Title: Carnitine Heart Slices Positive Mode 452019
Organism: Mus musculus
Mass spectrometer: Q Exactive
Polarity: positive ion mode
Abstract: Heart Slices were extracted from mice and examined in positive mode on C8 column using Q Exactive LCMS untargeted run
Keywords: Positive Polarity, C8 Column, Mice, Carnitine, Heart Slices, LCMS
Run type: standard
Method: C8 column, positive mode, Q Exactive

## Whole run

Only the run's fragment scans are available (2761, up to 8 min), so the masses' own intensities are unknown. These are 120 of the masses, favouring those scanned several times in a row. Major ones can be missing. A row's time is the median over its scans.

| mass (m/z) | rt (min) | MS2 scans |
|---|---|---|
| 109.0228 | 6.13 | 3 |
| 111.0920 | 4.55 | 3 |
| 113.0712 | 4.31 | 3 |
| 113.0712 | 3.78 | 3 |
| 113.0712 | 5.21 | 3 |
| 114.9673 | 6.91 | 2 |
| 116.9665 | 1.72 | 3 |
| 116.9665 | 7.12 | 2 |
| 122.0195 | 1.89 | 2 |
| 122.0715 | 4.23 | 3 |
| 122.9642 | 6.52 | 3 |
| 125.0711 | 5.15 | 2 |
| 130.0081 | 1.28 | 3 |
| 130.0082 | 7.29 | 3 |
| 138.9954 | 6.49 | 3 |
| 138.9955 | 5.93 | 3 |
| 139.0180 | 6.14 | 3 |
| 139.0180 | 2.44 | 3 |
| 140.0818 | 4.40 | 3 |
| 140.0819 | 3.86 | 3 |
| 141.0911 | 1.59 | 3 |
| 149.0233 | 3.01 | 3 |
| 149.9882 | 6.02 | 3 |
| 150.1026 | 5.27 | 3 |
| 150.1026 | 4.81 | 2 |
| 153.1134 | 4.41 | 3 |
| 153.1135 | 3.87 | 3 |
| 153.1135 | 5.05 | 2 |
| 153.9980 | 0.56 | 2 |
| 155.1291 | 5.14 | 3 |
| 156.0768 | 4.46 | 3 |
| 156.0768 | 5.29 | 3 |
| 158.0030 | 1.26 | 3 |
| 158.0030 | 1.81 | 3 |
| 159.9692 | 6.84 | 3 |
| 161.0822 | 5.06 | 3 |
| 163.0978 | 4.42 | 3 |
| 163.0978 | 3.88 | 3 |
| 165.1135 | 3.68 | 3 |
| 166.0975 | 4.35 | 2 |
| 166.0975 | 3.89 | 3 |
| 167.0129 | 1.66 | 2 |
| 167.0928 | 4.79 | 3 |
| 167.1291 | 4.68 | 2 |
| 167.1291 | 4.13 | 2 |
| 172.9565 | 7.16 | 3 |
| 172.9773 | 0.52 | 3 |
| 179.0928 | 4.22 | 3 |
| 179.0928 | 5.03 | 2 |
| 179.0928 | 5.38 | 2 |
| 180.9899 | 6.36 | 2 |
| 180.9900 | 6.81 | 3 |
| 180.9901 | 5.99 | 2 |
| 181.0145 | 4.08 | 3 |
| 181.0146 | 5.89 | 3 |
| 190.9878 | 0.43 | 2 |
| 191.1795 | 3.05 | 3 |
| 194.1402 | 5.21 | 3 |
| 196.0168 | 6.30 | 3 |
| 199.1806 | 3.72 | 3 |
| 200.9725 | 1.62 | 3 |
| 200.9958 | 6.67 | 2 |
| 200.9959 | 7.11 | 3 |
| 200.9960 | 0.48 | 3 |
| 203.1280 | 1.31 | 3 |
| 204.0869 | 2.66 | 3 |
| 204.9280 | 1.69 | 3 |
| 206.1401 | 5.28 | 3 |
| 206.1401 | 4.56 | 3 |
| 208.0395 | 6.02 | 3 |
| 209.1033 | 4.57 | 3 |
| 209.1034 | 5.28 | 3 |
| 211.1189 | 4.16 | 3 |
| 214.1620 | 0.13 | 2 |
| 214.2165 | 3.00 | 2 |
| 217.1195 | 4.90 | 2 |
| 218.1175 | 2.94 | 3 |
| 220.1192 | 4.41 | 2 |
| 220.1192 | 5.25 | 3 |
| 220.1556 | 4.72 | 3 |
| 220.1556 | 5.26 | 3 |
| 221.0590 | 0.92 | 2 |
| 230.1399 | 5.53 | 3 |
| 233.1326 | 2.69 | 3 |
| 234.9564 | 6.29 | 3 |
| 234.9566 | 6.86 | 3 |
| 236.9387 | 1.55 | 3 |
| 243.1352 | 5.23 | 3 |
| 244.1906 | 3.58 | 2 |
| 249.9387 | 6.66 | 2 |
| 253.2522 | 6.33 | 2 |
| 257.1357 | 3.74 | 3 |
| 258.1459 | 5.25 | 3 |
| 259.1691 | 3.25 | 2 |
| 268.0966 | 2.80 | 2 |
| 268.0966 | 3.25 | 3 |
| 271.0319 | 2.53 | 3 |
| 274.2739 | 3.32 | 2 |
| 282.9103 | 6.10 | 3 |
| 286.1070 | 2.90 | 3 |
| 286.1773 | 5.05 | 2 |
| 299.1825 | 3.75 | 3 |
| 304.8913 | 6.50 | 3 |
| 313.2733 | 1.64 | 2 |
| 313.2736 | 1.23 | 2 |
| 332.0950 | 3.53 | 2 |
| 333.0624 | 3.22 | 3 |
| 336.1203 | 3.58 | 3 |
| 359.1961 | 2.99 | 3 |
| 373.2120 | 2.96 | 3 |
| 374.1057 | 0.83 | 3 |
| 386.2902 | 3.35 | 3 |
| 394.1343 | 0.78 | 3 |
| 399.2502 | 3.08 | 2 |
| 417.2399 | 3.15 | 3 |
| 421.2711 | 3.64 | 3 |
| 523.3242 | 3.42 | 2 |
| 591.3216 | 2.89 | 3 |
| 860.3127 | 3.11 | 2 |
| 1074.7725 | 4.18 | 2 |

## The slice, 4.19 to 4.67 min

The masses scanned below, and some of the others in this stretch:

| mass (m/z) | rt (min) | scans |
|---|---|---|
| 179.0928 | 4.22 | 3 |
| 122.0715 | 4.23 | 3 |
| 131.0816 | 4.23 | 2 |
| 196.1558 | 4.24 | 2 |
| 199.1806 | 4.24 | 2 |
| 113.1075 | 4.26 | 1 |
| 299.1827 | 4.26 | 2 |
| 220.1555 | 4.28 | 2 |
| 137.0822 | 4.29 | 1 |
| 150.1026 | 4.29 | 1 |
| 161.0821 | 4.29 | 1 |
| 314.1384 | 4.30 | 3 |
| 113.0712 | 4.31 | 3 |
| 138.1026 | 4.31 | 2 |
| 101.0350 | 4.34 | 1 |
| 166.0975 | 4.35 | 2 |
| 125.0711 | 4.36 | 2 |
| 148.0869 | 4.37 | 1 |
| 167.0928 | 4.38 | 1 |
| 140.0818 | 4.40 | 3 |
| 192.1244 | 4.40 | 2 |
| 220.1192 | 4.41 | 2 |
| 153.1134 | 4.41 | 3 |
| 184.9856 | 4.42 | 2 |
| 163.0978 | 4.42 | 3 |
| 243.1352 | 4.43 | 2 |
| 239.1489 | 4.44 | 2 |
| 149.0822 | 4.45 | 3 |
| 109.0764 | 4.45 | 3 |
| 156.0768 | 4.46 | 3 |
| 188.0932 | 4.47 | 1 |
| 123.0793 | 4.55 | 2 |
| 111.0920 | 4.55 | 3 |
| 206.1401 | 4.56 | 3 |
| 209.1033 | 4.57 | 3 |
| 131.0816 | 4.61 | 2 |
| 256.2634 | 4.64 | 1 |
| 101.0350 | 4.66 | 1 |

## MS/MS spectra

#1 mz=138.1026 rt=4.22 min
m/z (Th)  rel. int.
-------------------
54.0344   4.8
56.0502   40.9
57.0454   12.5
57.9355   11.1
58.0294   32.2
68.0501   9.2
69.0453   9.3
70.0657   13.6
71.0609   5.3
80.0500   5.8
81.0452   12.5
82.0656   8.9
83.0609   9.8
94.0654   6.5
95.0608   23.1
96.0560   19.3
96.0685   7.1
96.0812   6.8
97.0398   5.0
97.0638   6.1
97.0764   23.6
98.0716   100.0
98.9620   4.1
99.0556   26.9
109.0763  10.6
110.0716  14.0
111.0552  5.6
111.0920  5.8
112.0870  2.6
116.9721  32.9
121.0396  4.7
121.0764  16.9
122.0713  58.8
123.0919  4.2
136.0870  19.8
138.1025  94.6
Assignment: Ion formula C7H12N3+; adduct and structure open.
Annotated peaks:
- 54.0344 C3H4N+
- 56.0502 C3H6N+
- 57.0454 C2H5N2+
- 68.0501 C4H6N+
- 69.0453 C3H5N2+
- 70.0657 C4H8N+
- 71.0609 C3H7N2+
- 80.0500 C5H6N+
- 81.0452 C4H5N2+
- 82.0656 C5H8N+
- 83.0609 C4H7N2+
- 94.0654 C6H8N+
- 95.0608 C5H7N2+
- 96.0560 C4H6N3+
- 96.0812 C6H10N+
- 97.0764 C5H9N2+
- 98.0716 C4H8N3+
- 109.0763 C6H9N2+
- 110.0716 C5H8N3+
- 111.0920 C6H11N2+
- 121.0764 C7H9N2+
- 122.0713 C6H8N3+
- 138.1025 C7H12N3+ (precursor)

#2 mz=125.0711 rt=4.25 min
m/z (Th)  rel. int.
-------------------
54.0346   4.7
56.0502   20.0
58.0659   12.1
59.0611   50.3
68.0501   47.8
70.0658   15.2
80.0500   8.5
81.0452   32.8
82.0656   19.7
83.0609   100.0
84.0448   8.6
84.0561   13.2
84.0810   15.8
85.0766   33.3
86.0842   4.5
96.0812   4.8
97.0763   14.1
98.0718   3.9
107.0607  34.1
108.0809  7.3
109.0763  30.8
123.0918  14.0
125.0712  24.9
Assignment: Ion formula C6H9N2O+; adduct and structure open.
Annotated peaks:
- 54.0346 C3H4N+
- 56.0502 C3H6N+
- 58.0659 C3H8N+
- 59.0611 C2H7N2+
- 68.0501 C4H6N+
- 70.0658 C4H8N+
- 80.0500 C5H6N+
- 81.0452 C4H5N2+
- 82.0656 C5H8N+
- 83.0609 C4H7N2+
- 84.0448 C4H6NO+
- 97.0763 C5H9N2+
- 107.0607 C6H7N2+
- 125.0712 C6H9N2O+ (precursor)

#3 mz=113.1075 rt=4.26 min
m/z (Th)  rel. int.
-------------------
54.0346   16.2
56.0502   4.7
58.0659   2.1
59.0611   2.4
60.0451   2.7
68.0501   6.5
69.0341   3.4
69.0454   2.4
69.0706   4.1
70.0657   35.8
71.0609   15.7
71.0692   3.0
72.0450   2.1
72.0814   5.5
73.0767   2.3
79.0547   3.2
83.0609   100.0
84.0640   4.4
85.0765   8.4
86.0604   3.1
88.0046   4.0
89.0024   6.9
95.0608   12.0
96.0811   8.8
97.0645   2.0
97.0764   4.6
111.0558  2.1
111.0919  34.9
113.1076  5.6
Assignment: C6H13N2+; most likely C6H12N2 as [M+H]+. No structure assigned.
Annotated peaks:
- 54.0346 C3H4N+
- 56.0502 C3H6N+
- 68.0501 C4H6N+
- 69.0706 C5H9+
- 70.0657 C4H8N+
- 71.0609 C3H7N2+
- 72.0814 C4H10N+
- 83.0609 C4H7N2+
- 85.0765 C4H9N2+
- 96.0811 C6H10N+
- 97.0764 C5H9N2+
- 113.1076 C6H13N2+ (precursor)

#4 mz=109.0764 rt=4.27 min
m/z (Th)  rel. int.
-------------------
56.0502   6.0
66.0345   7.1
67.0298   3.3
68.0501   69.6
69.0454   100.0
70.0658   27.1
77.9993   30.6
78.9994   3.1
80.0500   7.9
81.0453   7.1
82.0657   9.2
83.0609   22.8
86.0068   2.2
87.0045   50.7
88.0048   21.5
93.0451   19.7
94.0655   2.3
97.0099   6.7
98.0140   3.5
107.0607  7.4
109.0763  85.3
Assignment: Ion formula C6H9N2+; adduct and structure open.
Annotated peaks:
- 56.0502 C3H6N+
- 66.0345 C4H4N+
- 68.0501 C4H6N+
- 69.0454 C3H5N2+
- 70.0658 C4H8N+
- 80.0500 C5H6N+
- 81.0453 C4H5N2+
- 82.0657 C5H8N+
- 83.0609 C4H7N2+
- 93.0451 C5H5N2+
- 109.0763 C6H9N2+ (precursor)

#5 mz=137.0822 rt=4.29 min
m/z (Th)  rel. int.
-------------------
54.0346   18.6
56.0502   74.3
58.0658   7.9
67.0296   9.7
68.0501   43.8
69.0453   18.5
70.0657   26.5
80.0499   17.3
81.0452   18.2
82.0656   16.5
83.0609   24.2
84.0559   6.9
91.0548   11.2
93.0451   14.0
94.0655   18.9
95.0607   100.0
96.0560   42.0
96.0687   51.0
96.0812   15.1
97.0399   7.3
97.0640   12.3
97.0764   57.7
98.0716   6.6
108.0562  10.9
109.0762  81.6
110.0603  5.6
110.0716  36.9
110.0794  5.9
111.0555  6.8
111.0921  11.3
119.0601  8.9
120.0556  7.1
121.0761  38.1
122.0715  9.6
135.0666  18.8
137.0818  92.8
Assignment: Ion formula C6H9N4+; adduct and structure open.
Annotated peaks:
- 54.0346 C3H4N+
- 56.0502 C3H6N+
- 67.0296 C3H3N2+
- 68.0501 C4H6N+
- 69.0453 C3H5N2+
- 70.0657 C4H8N+
- 80.0499 C5H6N+
- 81.0452 C4H5N2+
- 82.0656 C5H8N+
- 83.0609 C4H7N2+
- 84.0559 C3H6N3+
- 93.0451 C5H5N2+
- 95.0607 C5H7N2+
- 96.0560 C4H6N3+
- 97.0764 C5H9N2+
- 98.0716 C4H8N3+
- 108.0562 C5H6N3+
- 110.0716 C5H8N3+
- 120.0556 C6H6N3+
- 137.0818 C6H9N4+ (precursor)

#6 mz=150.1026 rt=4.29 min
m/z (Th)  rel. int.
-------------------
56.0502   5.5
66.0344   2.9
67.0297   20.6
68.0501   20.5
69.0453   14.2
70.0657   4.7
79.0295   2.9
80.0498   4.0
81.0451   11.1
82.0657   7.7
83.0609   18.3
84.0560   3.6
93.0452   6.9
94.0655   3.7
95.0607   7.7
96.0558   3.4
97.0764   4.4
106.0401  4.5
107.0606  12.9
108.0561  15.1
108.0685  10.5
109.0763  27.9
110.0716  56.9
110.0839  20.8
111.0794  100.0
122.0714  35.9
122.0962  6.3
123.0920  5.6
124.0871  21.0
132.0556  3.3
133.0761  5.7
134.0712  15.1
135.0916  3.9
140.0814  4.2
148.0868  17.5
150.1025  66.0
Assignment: Ion formula C8H12N3+; adduct and structure open.
Annotated peaks:
- 56.0502 C3H6N+
- 67.0297 C3H3N2+
- 68.0501 C4H6N+
- 69.0453 C3H5N2+
- 70.0657 C4H8N+
- 81.0451 C4H5N2+
- 82.0657 C5H8N+
- 83.0609 C4H7N2+
- 93.0452 C5H5N2+
- 95.0607 C5H7N2+
- 97.0764 C5H9N2+
- 106.0401 C5H4N3+
- 107.0606 C6H7N2+
- 108.0561 C5H6N3+
- 108.0685 C6H8N2+•
- 109.0763 C6H9N2+
- 110.0716 C5H8N3+
- 122.0714 C6H8N3+
- 123.0920 C7H11N2+
- 124.0871 C6H10N3+
- 133.0761 C8H9N2+
- 134.0712 C7H8N3+
- 150.1025 C8H12N3+ (precursor)

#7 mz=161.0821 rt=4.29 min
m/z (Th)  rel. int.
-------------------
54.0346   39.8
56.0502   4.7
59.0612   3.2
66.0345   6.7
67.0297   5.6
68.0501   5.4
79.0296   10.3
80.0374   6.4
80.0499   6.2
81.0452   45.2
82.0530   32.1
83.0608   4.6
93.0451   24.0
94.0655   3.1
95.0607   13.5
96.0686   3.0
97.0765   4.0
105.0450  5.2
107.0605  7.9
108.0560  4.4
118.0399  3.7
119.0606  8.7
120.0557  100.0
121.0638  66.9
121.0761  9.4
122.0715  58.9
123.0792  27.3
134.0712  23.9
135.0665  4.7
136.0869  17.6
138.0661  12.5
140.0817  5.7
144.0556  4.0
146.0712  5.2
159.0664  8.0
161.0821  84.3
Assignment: Ion formula C8H9N4+; adduct and structure open.
Annotated peaks:
- 54.0346 C3H4N+
- 56.0502 C3H6N+
- 66.0345 C4H4N+
- 67.0297 C3H3N2+
- 68.0501 C4H6N+
- 79.0296 C4H3N2+
- 80.0499 C5H6N+
- 81.0452 C4H5N2+
- 83.0608 C4H7N2+
- 93.0451 C5H5N2+
- 95.0607 C5H7N2+
- 105.0450 C6H5N2+
- 107.0605 C6H7N2+
- 108.0560 C5H6N3+
- 119.0606 C7H7N2+
- 120.0557 C6H6N3+
- 121.0638 C6H7N3+•
- 121.0761 C7H9N2+
- 122.0715 C6H8N3+
- 134.0712 C7H8N3+
- 135.0665 C6H7N4+
- 144.0556 C8H6N3+
- 161.0821 C8H9N4+ (precursor)

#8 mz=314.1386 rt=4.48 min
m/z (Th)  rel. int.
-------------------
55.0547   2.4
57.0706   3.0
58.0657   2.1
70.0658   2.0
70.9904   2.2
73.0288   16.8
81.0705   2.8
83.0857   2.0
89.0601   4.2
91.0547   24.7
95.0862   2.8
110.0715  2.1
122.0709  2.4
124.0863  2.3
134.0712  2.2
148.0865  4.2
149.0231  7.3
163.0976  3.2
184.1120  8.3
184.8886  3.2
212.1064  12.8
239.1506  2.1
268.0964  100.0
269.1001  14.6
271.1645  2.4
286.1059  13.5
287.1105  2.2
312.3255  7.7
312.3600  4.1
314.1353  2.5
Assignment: [M+H]+ of C18H19NO4, probably Coumarin 314, CCOC(=O)c1cc2cc3c4c(c2oc1=O)CCCN4CCC3. Likely class: Coumarins and derivatives.
Ranked candidates for C18H19NO4 [M+H]+:
- 0.80 Coumarin 314, CCOC(=O)c1cc2cc3c4c(c2oc1=O)CCCN4CCC3
- 0.20 not listed
Annotated peaks:
- 73.0288 C3H5O2+
- 91.0547 C7H7+ benzyl/tropylium
- 149.0231 C8H5O3+
- 184.1120 C13H14N+
- 212.1064 C14H14NO+
- 268.0964 C16H14NO3+
- 314.1353 C18H20NO4+ (precursor)

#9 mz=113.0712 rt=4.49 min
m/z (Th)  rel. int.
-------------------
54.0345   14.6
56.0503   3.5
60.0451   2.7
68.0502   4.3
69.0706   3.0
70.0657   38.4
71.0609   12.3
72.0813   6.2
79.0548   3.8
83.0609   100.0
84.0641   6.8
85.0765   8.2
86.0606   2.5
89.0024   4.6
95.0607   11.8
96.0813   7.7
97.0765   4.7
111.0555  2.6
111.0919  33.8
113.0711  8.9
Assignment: C5H9N2O+; most likely C5H8N2O as [M+H]+. No structure assigned.
Ranked candidates for C5H8N2O [M+H]+:
- 0.05 2H-pyrimidin-1-ylmethanol, OCN1C=CC=NC1
- 0.05 3-(2-oxoethylamino)propanenitrile, N#CCCNCC=O
- 0.90 not listed
Annotated peaks:
- 54.0345 C3H4N+
- 68.0502 C4H6N+
- 70.0657 C4H8N+
- 71.0609 C3H7N2+
- 83.0609 C4H7N2+
- 85.0765 C4H9N2+
- 95.0607 C5H7N2+
- 113.0711 C5H9N2O+ (precursor)

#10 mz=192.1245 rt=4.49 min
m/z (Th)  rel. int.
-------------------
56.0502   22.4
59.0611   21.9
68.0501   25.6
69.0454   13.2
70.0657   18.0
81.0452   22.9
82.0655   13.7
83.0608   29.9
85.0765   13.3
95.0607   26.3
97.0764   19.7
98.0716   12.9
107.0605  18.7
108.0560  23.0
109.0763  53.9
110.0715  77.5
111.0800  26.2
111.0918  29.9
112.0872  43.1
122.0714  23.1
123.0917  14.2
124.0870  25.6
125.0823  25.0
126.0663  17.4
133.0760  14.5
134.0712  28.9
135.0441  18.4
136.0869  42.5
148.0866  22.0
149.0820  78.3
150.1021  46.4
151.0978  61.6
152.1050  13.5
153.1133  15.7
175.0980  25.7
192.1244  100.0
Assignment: Ion formula probably C9H14N5+.
Annotated peaks:
- 56.0502 C3H6N+
- 59.0611 C2H7N2+
- 68.0501 C4H6N+
- 69.0454 C3H5N2+
- 70.0657 C4H8N+
- 81.0452 C4H5N2+
- 82.0655 C5H8N+
- 83.0608 C4H7N2+
- 85.0765 C4H9N2+
- 95.0607 C5H7N2+
- 97.0764 C5H9N2+
- 98.0716 C4H8N3+
- 107.0605 C6H7N2+
- 108.0560 C5H6N3+
- 109.0763 C6H9N2+
- 110.0715 C5H8N3+
- 111.0918 C6H11N2+
- 112.0872 C5H10N3+
- 122.0714 C6H8N3+
- 123.0917 C7H11N2+
- 124.0870 C6H10N3+
- 125.0823 C5H9N4+
- 133.0760 C8H9N2+
- 134.0712 C7H8N3+
- 136.0869 C7H10N3+
- 148.0866 C8H10N3+
- 149.0820 C7H9N4+
- 150.1021 C8H12N3+
- 151.0978 C7H11N4+
- 153.1133 C7H13N4+
- 175.0980 C9H11N4+
- 192.1244 C9H14N5+ (precursor)

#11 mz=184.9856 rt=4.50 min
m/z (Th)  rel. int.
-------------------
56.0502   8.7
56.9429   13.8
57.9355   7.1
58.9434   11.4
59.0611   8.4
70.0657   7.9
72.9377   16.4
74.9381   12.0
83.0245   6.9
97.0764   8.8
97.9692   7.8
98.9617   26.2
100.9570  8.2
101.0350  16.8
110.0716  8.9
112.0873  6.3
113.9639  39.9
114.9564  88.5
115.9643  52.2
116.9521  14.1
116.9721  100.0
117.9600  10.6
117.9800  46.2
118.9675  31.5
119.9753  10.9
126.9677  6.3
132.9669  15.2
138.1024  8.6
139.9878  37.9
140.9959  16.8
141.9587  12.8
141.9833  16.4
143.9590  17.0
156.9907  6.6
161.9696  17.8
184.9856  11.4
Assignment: Likely inorganic or metal-containing ion.

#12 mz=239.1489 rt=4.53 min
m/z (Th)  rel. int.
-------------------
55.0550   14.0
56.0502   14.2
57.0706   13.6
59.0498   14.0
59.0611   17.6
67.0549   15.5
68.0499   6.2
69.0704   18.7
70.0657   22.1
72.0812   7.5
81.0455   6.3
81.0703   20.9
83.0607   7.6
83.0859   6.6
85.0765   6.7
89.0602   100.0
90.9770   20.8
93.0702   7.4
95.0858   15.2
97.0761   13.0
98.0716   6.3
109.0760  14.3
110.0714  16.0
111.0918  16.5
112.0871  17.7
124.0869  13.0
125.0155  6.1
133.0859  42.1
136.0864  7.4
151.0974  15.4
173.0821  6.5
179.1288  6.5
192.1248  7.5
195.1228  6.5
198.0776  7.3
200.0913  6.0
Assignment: By mass alone: 133.0859 C6H13O3+, 124.0869 C6H10N3+, 112.0871 C5H10N3+, 111.0918 C6H11N2+, 110.0714 C5H8N3+, 109.0760 C6H9N2+, 98.0716 C4H8N3+, 97.0761 C5H9N2+, 89.0602 C4H9O2+, 85.0765 C4H9N2+, 83.0607 C4H7N2+, 72.0812 C4H10N+, 70.0657 C4H8N+, 68.0499 C4H6N+. Often a marker: 133.0859 (polyethylene glycol unit), 110.0714 (histidine immonium), 89.0602 (polyethylene glycol unit); isomers are possible.

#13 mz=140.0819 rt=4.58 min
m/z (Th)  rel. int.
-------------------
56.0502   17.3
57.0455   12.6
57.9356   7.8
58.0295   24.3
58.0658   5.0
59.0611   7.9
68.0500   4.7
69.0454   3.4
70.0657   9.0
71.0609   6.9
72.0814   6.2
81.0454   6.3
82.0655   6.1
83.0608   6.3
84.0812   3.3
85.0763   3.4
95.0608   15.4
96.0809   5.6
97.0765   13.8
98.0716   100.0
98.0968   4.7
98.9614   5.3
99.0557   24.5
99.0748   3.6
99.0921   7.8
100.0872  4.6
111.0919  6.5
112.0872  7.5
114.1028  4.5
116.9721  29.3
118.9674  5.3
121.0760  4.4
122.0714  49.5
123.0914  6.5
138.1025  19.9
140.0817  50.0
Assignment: C6H10N3O+; most likely C6H9N3O as [M+H]+. No structure assigned.
Annotated peaks:
- 56.0502 C3H6N+
- 57.0455 C2H5N2+
- 58.0295 C2H4NO+
- 58.0658 C3H8N+
- 59.0611 C2H7N2+
- 68.0500 C4H6N+
- 70.0657 C4H8N+
- 71.0609 C3H7N2+
- 72.0814 C4H10N+
- 81.0454 C4H5N2+
- 82.0655 C5H8N+
- 83.0608 C4H7N2+
- 95.0608 C5H7N2+
- 97.0765 C5H9N2+
- 98.0716 C4H8N3+
- 99.0557 C4H7N2O+
- 112.0872 C5H10N3+
- 122.0714 C6H8N3+
- 140.0817 C6H10N3O+ (precursor)

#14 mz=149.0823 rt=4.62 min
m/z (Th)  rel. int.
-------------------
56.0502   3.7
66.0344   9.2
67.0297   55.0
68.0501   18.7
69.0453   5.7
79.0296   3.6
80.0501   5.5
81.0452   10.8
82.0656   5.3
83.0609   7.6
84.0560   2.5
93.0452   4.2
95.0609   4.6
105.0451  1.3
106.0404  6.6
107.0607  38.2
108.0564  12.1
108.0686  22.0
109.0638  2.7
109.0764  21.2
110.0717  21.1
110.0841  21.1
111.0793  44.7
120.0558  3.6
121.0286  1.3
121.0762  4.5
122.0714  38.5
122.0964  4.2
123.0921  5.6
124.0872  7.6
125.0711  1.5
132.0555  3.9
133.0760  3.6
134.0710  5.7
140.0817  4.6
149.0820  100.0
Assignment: C7H9N4+; most likely C7H8N4 as [M+H]+. No structure assigned.
Annotated peaks:
- 56.0502 C3H6N+
- 66.0344 C4H4N+
- 67.0297 C3H3N2+
- 68.0501 C4H6N+
- 69.0453 C3H5N2+
- 79.0296 C4H3N2+
- 80.0501 C5H6N+
- 81.0452 C4H5N2+
- 82.0656 C5H8N+
- 83.0609 C4H7N2+
- 84.0560 C3H6N3+
- 93.0452 C5H5N2+
- 95.0609 C5H7N2+
- 106.0404 C5H4N3+
- 107.0607 C6H7N2+
- 108.0564 C5H6N3+
- 108.0686 C6H8N2+•
- 109.0764 C6H9N2+
- 110.0717 C5H8N3+
- 120.0558 C6H6N3+
- 122.0714 C6H8N3+
- 132.0555 C7H6N3+
- 149.0820 C7H9N4+ (precursor)

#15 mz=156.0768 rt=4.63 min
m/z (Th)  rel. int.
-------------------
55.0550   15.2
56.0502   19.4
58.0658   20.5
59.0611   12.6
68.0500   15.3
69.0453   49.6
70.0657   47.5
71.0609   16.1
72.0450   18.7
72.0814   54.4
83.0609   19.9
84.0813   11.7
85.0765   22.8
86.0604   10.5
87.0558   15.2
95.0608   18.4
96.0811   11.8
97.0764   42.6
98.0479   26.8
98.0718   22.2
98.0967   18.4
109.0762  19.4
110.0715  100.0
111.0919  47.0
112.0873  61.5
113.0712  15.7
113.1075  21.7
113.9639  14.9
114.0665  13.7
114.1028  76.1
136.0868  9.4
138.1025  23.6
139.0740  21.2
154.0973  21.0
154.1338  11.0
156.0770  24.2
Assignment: [M+H]+ of C6H9N3O2; best candidate, uncertain: histidine, NC(Cc1c[nH]cn1)C(=O)O.
Ranked candidates for C6H9N3O2 [M+H]+:
- 0.65 histidine, NC(Cc1c[nH]cn1)C(=O)O
- 0.35 not listed
Annotated peaks:
- 55.0550 C4H7+
- 56.0502 C3H6N+
- 58.0658 C3H8N+
- 59.0611 C2H7N2+
- 68.0500 C4H6N+
- 69.0453 C3H5N2+
- 70.0657 C4H8N+
- 71.0609 C3H7N2+
- 72.0450 C3H6NO+
- 72.0814 C4H10N+
- 83.0609 C4H7N2+
- 84.0813 C5H10N+
- 85.0765 C4H9N2+
- 86.0604 C4H8NO+
- 87.0558 C3H7N2O+
- 95.0608 C5H7N2+
- 97.0764 C5H9N2+
- 98.0718 C4H8N3+
- 110.0715 C5H8N3+
- 112.0873 C5H10N3+
- 113.0712 C5H9N2O+
- 114.0665 C4H8N3O+
- 139.0740 C6H9N3O+•
- 156.0770 C6H10N3O2+ (precursor)

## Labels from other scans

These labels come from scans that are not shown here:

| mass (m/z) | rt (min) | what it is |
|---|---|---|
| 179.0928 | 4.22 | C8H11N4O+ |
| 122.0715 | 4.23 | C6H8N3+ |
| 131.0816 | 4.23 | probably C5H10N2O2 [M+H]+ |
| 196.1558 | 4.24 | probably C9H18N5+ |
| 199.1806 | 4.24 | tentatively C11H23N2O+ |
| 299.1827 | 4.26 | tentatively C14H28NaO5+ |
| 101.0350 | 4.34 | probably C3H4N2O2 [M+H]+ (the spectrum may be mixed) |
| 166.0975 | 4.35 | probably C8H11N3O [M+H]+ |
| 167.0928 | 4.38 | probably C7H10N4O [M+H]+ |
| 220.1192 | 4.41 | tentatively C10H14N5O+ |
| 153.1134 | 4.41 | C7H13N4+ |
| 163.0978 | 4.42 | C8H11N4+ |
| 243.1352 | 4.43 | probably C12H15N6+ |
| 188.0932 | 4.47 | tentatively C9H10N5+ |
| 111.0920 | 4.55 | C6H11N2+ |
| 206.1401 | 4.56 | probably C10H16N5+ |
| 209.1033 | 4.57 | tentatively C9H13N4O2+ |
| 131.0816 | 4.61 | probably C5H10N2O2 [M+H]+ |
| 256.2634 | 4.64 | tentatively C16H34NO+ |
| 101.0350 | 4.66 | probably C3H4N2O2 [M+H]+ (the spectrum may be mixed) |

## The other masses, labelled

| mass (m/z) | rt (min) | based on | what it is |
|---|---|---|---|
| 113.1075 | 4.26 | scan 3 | probably C6H12N2 [M+H]+ |
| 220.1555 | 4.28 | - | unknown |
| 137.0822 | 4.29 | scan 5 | C6H9N4+ |
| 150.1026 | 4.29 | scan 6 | C8H12N3+ |
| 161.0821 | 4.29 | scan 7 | C8H9N4+ |
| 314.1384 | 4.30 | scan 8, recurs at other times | likely Coumarin 314, C18H19NO4 [M+H]+, usually a lab contaminant (perhaps background, or a peak's tail) |
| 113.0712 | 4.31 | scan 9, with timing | probably [M+H-H2O]+ of the molecule that gives 131.0816 (C5H10N2O2) |
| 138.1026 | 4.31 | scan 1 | C7H12N3+ |
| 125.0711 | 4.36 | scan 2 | C6H9N2O+ |
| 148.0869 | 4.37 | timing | probably [M+H-H2O]+ of the molecule that gives 166.0975 (C8H11N3O) |
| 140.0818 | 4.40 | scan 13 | probably C6H9N3O [M+H]+ |
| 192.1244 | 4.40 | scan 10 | tentatively C9H14N5+ |
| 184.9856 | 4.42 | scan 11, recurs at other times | probably an inorganic or metal-containing ion (perhaps background, or a peak's tail) |
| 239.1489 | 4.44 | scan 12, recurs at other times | unknown (perhaps background, or a peak's tail) |
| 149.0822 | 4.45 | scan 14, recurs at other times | probably C7H8N4 [M+H]+ (perhaps background, or a peak's tail) |
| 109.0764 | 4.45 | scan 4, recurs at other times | C6H9N2+ (perhaps background, or a peak's tail) |
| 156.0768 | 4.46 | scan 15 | tentatively histidine, C6H9N3O2 [M+H]+ |
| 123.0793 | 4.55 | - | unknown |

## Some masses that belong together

- At 4.23 min, 2 masses probably come from one molecule, C5H10N2O2: 131.0816 [M+H]+ and 113.0712 [M+H-H2O]+.
- At 4.35 min, 2 masses probably come from one molecule, C8H11N3O: 166.0975 [M+H]+ and 148.0869 [M+H-H2O]+.